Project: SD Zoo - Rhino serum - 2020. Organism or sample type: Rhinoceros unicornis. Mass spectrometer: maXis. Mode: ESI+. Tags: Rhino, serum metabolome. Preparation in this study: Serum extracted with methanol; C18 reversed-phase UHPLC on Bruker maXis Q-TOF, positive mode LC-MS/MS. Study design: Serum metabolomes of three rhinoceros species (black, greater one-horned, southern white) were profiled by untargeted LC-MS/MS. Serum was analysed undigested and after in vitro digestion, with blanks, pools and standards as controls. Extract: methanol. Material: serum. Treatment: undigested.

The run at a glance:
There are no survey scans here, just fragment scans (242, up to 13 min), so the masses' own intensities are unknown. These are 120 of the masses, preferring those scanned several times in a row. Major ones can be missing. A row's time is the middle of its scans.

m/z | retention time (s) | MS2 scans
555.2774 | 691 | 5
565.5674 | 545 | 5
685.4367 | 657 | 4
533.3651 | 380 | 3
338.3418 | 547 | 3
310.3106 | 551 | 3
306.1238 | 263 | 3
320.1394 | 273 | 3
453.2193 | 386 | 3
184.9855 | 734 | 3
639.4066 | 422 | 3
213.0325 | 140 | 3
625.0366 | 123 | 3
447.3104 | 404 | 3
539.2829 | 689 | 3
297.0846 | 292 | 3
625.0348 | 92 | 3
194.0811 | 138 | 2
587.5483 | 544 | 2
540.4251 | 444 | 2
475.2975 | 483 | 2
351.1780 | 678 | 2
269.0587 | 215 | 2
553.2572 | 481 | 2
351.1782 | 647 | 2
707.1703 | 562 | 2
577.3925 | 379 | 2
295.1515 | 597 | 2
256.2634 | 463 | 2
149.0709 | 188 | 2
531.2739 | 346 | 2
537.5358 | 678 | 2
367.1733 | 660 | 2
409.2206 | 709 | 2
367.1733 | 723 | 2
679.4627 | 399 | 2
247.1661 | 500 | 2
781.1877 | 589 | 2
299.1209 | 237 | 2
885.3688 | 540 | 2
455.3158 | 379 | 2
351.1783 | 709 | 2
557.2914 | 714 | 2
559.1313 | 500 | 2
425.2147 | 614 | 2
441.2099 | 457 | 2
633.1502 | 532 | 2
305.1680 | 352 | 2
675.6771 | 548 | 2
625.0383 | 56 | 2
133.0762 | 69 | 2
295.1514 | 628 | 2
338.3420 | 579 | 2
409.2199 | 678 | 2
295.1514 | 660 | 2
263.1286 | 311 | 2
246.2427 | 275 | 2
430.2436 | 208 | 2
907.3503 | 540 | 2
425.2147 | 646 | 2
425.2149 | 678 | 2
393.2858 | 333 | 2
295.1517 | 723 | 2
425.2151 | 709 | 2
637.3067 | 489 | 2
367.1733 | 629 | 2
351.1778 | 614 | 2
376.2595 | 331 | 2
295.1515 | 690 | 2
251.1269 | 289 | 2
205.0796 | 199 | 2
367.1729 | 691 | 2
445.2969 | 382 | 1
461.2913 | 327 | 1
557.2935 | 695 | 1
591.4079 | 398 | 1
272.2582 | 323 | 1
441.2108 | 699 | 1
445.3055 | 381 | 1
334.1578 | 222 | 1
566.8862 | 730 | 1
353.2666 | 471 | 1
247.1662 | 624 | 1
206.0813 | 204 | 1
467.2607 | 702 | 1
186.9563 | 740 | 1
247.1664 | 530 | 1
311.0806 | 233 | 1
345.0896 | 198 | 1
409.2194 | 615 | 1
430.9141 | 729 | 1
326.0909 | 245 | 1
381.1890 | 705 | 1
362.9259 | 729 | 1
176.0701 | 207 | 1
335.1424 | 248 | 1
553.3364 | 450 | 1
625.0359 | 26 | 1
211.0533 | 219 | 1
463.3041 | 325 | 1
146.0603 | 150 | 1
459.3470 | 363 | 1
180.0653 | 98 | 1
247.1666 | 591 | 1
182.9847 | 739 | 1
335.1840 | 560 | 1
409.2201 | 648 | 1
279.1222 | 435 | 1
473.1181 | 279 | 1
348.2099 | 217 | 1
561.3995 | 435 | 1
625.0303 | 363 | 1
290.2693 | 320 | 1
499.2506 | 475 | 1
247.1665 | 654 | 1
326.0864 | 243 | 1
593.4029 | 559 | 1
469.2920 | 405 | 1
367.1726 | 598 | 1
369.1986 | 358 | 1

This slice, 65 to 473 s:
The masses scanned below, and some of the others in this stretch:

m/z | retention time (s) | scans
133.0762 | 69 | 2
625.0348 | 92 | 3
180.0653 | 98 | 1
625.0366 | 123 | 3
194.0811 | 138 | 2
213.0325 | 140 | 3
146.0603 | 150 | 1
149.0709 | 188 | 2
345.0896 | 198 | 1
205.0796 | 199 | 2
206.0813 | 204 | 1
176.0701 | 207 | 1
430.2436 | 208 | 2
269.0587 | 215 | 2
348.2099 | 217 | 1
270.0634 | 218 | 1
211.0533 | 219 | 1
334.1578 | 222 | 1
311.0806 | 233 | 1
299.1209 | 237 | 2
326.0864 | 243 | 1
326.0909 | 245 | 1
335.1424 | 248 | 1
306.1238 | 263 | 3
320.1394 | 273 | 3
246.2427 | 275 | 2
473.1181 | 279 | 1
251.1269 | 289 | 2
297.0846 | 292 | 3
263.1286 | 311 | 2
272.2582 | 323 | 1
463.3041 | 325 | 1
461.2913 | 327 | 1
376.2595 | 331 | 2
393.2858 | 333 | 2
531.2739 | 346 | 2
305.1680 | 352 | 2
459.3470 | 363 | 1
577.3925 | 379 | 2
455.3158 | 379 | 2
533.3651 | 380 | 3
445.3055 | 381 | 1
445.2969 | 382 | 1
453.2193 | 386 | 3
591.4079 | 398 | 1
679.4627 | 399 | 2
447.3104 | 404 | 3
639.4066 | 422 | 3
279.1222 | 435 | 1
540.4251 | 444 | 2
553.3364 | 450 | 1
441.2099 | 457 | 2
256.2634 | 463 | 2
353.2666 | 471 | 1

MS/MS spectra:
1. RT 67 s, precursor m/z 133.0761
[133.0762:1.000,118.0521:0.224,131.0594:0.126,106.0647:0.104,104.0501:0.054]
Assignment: Losses from the precursor: HCN to 106.0647. [M+H]+ of C8H8N2, probably 5-Methylbenzimidazole, Cc1ccc2nc[nH]c2c1. (p = 0.70).
Candidates for C8H8N2 [M+H]+, with the chance of each: 5-Methylbenzimidazole, Cc1ccc2nc[nH]c2c1 70% | 4-methyl-1H-benzimidazole, Cc1cccc2[nH]cnc12 8% | something else 22%

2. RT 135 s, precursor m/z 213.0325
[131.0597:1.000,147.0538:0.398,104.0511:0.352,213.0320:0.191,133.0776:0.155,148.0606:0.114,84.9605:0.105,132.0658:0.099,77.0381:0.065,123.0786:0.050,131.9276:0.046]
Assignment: Best ion formula, uncertain: C8H9N2O3S+. This spectrum alone may not be enough to confirm it.

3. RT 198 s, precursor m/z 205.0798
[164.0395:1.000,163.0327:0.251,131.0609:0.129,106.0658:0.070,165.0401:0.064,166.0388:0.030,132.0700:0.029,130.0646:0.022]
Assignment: Losses from the precursor: C3H6 to 163.0327. The ion is C11H13N2S+. This scan alone may not settle the call.

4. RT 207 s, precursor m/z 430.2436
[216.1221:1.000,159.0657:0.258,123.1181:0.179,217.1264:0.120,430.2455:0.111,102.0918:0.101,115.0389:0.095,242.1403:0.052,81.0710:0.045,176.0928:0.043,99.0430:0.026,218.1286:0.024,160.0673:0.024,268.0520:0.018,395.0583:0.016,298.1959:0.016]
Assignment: [M+H]+ of C21H35NO8, probably COC(=O)CCC(=O)OCCN1C(C)(C)CC(OC(=O)CCC(=O)OC)CC1(C)C. (p = 0.78). Likely class: Carboxylic acids and derivatives.
Candidates for C21H35NO8 [M+H]+, with the chance of each: COC(=O)CCC(=O)OCCN1C(C)(C)CC(OC(=O)CCC(=O)OC)CC1(C)C 78% | something else 22%

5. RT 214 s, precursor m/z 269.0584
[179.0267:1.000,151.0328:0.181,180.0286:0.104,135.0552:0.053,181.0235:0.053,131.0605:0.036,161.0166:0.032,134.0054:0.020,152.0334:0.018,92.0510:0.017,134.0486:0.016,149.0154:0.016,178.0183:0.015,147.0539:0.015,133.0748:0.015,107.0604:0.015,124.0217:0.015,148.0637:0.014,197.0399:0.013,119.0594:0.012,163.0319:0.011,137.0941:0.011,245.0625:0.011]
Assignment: Likely formula C11H12N2O4S ([M+H]+, ion C11H13N2O4S+). (p = 0.76) Likely class: Benzimidazoles.

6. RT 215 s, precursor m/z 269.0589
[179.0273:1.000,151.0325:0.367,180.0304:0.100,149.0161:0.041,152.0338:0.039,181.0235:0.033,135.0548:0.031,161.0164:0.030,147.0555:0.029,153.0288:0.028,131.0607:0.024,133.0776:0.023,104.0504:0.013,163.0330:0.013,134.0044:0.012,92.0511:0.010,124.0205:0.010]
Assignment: Likely formula C11H12N2O4S ([M+H]+, ion C11H13N2O4S+). (p = 0.76) Likely class: Benzimidazoles.

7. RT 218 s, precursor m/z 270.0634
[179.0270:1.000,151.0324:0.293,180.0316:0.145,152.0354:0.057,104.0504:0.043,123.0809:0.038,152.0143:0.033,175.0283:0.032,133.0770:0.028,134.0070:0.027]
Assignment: Best ion formula, uncertain: C11H13N2O4S+. The selected precursor is its M+1 isotope peak. (p = 0.61)

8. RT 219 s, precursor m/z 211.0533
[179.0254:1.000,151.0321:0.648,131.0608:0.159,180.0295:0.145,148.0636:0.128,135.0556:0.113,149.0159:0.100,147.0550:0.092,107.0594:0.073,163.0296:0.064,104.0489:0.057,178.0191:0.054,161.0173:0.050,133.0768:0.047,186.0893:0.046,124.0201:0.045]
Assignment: Losses from the precursor: C2H4O2 to 151.0321. Best ion formula, uncertain: C9H11N2O2S+.

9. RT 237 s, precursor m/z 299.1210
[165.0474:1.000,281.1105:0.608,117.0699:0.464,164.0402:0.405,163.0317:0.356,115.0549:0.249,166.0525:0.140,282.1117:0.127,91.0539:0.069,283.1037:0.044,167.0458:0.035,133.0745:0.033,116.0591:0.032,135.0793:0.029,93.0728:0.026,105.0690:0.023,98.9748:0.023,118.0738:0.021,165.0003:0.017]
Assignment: Losses from the precursor: H2O to 281.1105. Tentatively Cc1ccc2nc(SCC(C)(O)c3ccccc3)[nH]c2c1 (C17H18N2OS, [M+H]+). (p = 0.64). Likely class: Benzimidazoles.
Candidates for C17H18N2OS [M+H]+, with the chance of each: Cc1ccc2nc(SCC(C)(O)c3ccccc3)[nH]c2c1 64% | something else 36%

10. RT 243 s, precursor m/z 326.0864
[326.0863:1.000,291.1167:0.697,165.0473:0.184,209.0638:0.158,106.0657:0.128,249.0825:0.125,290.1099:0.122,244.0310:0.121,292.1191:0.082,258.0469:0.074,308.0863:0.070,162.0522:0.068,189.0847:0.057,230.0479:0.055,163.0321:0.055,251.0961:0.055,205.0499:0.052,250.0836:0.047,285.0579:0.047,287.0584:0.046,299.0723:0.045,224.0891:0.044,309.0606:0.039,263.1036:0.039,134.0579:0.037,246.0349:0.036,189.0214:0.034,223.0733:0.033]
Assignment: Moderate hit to Midazolam, Cc1ncc2n1-c1ccc(Cl)cc1C(c1ccccc1F)=NC2; C18H13ClFN3 as [M+H]+. The formula is firmer than the structure.

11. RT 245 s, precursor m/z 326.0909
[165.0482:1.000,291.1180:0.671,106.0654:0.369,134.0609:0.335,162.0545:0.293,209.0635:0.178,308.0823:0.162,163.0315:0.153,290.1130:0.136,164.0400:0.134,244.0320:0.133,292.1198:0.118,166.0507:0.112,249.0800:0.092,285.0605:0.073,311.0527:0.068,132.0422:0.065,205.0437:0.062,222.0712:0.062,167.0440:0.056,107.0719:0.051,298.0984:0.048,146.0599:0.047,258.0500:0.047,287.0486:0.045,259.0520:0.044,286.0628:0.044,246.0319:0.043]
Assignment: Losses from the precursor: H2O to 308.0823. By mass alone: 106.0654 C7H8N+. No confident formula. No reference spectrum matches.

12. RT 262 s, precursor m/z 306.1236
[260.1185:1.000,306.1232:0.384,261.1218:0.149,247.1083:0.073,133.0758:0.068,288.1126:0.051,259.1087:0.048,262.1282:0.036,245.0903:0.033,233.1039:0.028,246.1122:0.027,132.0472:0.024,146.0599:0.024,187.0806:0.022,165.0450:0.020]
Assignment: Losses from the precursor: CH2O2 to 260.1185. By mass alone: 133.0758 C8H9N2+. Formula candidates: C15H17FN3O3+, score 0.29. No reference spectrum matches.

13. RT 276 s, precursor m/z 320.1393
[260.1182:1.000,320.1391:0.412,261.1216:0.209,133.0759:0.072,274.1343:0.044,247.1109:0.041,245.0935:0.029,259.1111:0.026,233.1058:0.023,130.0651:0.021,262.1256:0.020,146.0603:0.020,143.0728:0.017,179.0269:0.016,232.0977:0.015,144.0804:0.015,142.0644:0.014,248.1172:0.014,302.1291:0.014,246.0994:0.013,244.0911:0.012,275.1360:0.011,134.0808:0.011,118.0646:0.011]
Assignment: Likely formula C19H17N3O2 ([M+H]+, ion C19H18N3O2+). (p = 0.91)

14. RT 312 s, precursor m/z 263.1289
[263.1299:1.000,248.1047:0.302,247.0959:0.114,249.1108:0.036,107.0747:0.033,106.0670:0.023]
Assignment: Best ion formula, uncertain: C15H19O4+. This scan alone may not settle the call. (p = 0.78)

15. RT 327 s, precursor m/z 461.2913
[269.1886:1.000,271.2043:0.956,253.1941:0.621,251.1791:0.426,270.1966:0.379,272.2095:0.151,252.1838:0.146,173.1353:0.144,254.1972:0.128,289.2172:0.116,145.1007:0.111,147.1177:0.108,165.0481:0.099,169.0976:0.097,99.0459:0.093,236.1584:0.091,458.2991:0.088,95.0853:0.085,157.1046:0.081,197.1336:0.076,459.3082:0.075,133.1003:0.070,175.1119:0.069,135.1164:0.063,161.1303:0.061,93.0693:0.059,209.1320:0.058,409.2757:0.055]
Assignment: By mass alone: 147.1177 C11H15+, 95.0853 C7H11+. No confident formula. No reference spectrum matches.

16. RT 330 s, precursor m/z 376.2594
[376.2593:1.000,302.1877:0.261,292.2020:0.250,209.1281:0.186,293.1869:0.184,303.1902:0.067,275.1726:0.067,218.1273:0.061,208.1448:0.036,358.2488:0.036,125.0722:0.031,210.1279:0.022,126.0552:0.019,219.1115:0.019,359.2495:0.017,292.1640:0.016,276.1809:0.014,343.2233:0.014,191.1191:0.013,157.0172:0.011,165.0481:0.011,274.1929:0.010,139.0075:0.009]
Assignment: Losses from the precursor: H2O to 358.2488. [M+H]+ of C21H33N3O3, probably CC(C)(C)C(=O)Nc1cc(NC(=O)C(C)(C)C)cc(NC(=O)C(C)(C)C)c1. (p = 0.70). Likely class: Benzene and substituted derivatives.
Candidates for C21H33N3O3 [M+H]+, with the chance of each: CC(C)(C)C(=O)Nc1cc(NC(=O)C(C)(C)C)cc(NC(=O)C(C)(C)C)c1 70% | something else 30%

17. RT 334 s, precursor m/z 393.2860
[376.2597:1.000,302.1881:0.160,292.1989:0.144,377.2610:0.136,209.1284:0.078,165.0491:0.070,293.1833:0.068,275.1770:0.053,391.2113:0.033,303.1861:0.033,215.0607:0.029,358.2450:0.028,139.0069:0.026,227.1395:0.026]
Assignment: Elutes with scan 16, and together they fit one molecule, C21H33N3O3, as [M+H]+ there and [M+NH4]+ here. Losses from the precursor: NH3 to 376.2597. Tentatively CC(C)(C)C(=O)Nc1cc(NC(=O)C(C)(C)C)cc(NC(=O)C(C)(C)C)c1 (C21H33N3O3, [M+NH4]+). (p = 0.66). Likely class: Benzene and substituted derivatives.
Candidates for C21H33N3O3 [M+NH4]+, with the chance of each: CC(C)(C)C(=O)Nc1cc(NC(=O)C(C)(C)C)cc(NC(=O)C(C)(C)C)c1 66% | N-[3,5-bis(2-methylbutanoylamino)phenyl]-2-methylbutanamide, CCC(C)C(=O)Nc1cc(NC(=O)C(C)CC)cc(NC(=O)C(C)CC)c1 5% | something else 29%

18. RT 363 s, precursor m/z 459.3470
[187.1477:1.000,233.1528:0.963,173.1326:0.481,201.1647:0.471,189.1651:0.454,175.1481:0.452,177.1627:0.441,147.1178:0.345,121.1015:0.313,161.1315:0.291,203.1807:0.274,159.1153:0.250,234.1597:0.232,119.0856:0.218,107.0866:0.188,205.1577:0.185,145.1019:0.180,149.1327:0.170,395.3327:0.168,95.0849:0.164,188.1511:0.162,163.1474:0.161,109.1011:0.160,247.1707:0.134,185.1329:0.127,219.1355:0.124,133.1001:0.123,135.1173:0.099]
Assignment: Likely formula C29H46O4 ([M+H]+, ion C29H47O4+). (p = 0.97) Likely class: Prenol lipids.

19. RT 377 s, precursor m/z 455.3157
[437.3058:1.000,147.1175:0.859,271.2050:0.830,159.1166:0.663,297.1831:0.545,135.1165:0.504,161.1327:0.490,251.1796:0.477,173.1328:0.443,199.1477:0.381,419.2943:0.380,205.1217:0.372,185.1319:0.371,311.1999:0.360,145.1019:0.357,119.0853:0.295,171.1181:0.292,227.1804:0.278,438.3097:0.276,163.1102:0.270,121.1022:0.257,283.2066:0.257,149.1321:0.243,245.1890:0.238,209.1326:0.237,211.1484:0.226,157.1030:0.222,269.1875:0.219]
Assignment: Best ion formula, uncertain: C29H43O4+. (p = 0.57)

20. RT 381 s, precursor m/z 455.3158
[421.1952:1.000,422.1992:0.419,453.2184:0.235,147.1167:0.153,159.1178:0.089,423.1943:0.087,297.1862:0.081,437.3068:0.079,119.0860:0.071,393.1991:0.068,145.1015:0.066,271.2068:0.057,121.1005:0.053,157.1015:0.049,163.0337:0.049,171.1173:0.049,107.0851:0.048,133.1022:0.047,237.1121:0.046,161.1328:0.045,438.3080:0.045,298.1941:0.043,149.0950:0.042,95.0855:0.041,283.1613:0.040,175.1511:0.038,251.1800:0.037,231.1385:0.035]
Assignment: By mass alone: 159.1178 C12H15+, 147.1167 C11H15+, 145.1015 C11H13+, 119.0860 C9H11+. No confident formula. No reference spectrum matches.

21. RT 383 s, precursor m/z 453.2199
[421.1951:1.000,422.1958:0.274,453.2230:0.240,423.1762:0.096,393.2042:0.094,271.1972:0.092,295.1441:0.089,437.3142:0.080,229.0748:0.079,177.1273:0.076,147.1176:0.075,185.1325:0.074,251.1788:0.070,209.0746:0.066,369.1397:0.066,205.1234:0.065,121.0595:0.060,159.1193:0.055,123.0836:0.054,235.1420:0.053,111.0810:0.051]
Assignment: Losses from the precursor: CH4O to 421.1951. By mass alone: 147.1176 C11H15+. No confident formula. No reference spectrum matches.

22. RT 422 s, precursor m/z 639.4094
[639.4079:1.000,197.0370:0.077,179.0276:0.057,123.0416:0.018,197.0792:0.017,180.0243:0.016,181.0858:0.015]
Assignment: Best ion formula, uncertain: C33H60NaO10+. This scan alone may not settle the call. (p = 0.67)

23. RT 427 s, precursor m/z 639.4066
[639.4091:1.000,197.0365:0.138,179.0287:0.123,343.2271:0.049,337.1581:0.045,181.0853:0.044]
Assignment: Best ion formula, uncertain: C33H60NaO10+. This scan alone may not settle the call. (p = 0.69)

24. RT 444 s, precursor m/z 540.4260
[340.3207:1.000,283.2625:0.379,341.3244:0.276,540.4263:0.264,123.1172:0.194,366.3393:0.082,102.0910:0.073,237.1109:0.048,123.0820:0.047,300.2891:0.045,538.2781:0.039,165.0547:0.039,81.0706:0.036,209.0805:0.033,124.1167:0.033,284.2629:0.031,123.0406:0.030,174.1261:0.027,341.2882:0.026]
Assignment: Likely formula C31H57NO6 ([M+H]+, ion C31H58NO6+). (p = 0.80). Likely class: Fatty Acyls.
Candidates for C31H57NO6 [M+H]+, with the chance of each: CCCCCCCCCCCCCCCC(=O)OCCN1C(C)(C)CC(OC(=O)CCC(=O)O)CC1(C)C (in silico) 23% | something else 77%

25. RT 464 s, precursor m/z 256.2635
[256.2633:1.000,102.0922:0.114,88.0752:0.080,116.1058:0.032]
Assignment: Likely Palmitamide, CCCCCCCCCCCCCCCC(N)=O or a close isomer (C16H33NO, [M+H]+). (p = 0.77) Likely class: Fatty Acyls.

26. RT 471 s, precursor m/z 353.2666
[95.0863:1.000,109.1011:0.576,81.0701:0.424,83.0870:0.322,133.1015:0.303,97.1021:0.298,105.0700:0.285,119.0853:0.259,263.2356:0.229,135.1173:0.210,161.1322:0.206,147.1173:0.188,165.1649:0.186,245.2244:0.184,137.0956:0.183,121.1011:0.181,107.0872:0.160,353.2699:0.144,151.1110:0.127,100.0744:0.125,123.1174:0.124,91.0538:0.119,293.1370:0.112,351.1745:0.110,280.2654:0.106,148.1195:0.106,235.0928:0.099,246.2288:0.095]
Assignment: Best ion formula, uncertain: C21H37O4+. (p = 0.58)

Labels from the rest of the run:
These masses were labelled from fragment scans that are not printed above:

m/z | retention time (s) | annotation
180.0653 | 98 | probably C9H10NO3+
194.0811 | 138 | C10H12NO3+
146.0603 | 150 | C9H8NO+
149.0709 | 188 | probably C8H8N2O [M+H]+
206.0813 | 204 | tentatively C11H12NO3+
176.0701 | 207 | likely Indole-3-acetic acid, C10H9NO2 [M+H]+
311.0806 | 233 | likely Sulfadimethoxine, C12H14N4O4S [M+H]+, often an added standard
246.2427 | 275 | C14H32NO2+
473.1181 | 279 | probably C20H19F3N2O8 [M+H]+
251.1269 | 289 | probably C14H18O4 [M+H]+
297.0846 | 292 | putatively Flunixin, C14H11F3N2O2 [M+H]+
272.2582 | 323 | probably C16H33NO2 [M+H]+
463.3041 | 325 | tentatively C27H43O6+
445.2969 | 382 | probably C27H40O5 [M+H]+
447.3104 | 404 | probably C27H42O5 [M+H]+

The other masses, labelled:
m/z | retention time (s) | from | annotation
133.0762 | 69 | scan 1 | likely 5-Methylbenzimidazole, C8H8N2 [M+H]+
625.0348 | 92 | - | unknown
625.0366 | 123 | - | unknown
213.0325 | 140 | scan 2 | tentatively C8H9N2O3S+
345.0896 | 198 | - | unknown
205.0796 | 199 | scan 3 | probably C11H13N2S+
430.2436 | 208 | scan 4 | likely COC(=O)CCC(=O)OCCN1C(C)(C)CC(OC(=O)CCC(=O)OC)CC1(C)C, C21H35NO8 [M+H]+, usually a lab contaminant
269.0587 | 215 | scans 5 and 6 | probably C11H12N2O4S [M+H]+
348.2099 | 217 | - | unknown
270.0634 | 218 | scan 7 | perhaps an isotope peak of C11H13N2O4S+
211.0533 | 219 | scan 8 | tentatively C9H11N2O2S+
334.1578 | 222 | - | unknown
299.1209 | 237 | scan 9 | tentatively Cc1ccc2nc(SCC(C)(O)c3ccccc3)[nH]c2c1, C17H18N2OS [M+H]+
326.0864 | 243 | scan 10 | tentatively Midazolam or an isomer, C18H13ClFN3 [M+H]+
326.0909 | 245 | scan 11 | unknown
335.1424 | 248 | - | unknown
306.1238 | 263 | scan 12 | unknown
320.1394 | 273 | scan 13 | probably C19H17N3O2 [M+H]+
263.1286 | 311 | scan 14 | tentatively C15H19O4+
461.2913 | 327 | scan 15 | unknown
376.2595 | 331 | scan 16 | likely CC(C)(C)C(=O)Nc1cc(NC(=O)C(C)(C)C)cc(NC(=O)C(C)(C)C)c1, C21H33N3O3 [M+H]+, usually a lab contaminant
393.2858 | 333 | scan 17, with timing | probably [M+NH4]+ of the molecule that gives 376.2595 (C21H33N3O3), usually a lab contaminant
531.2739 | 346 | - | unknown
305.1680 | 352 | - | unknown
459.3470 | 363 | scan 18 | probably C29H46O4 [M+H]+
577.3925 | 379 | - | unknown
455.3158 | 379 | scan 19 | tentatively C29H43O4+
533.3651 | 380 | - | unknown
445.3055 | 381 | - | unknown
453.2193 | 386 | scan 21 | unknown
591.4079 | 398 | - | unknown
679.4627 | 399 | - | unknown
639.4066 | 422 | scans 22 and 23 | tentatively C33H60NaO10+
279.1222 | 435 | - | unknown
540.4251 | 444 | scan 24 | probably C31H57NO6 [M+H]+
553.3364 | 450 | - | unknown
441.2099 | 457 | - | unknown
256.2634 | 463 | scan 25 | likely Palmitamide or an isomer, C16H33NO [M+H]+, usually a lab contaminant
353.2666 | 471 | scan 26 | tentatively C21H37O4+

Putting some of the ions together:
- At 331 s, 2 masses probably come from one molecule, likely CC(C)(C)C(=O)Nc1cc(NC(=O)C(C)(C)C)cc(NC(=O)C(C)(C)C)c1 (C21H33N3O3), usually a lab contaminant: 376.2595 [M+H]+ and 393.2858 [M+NH4]+.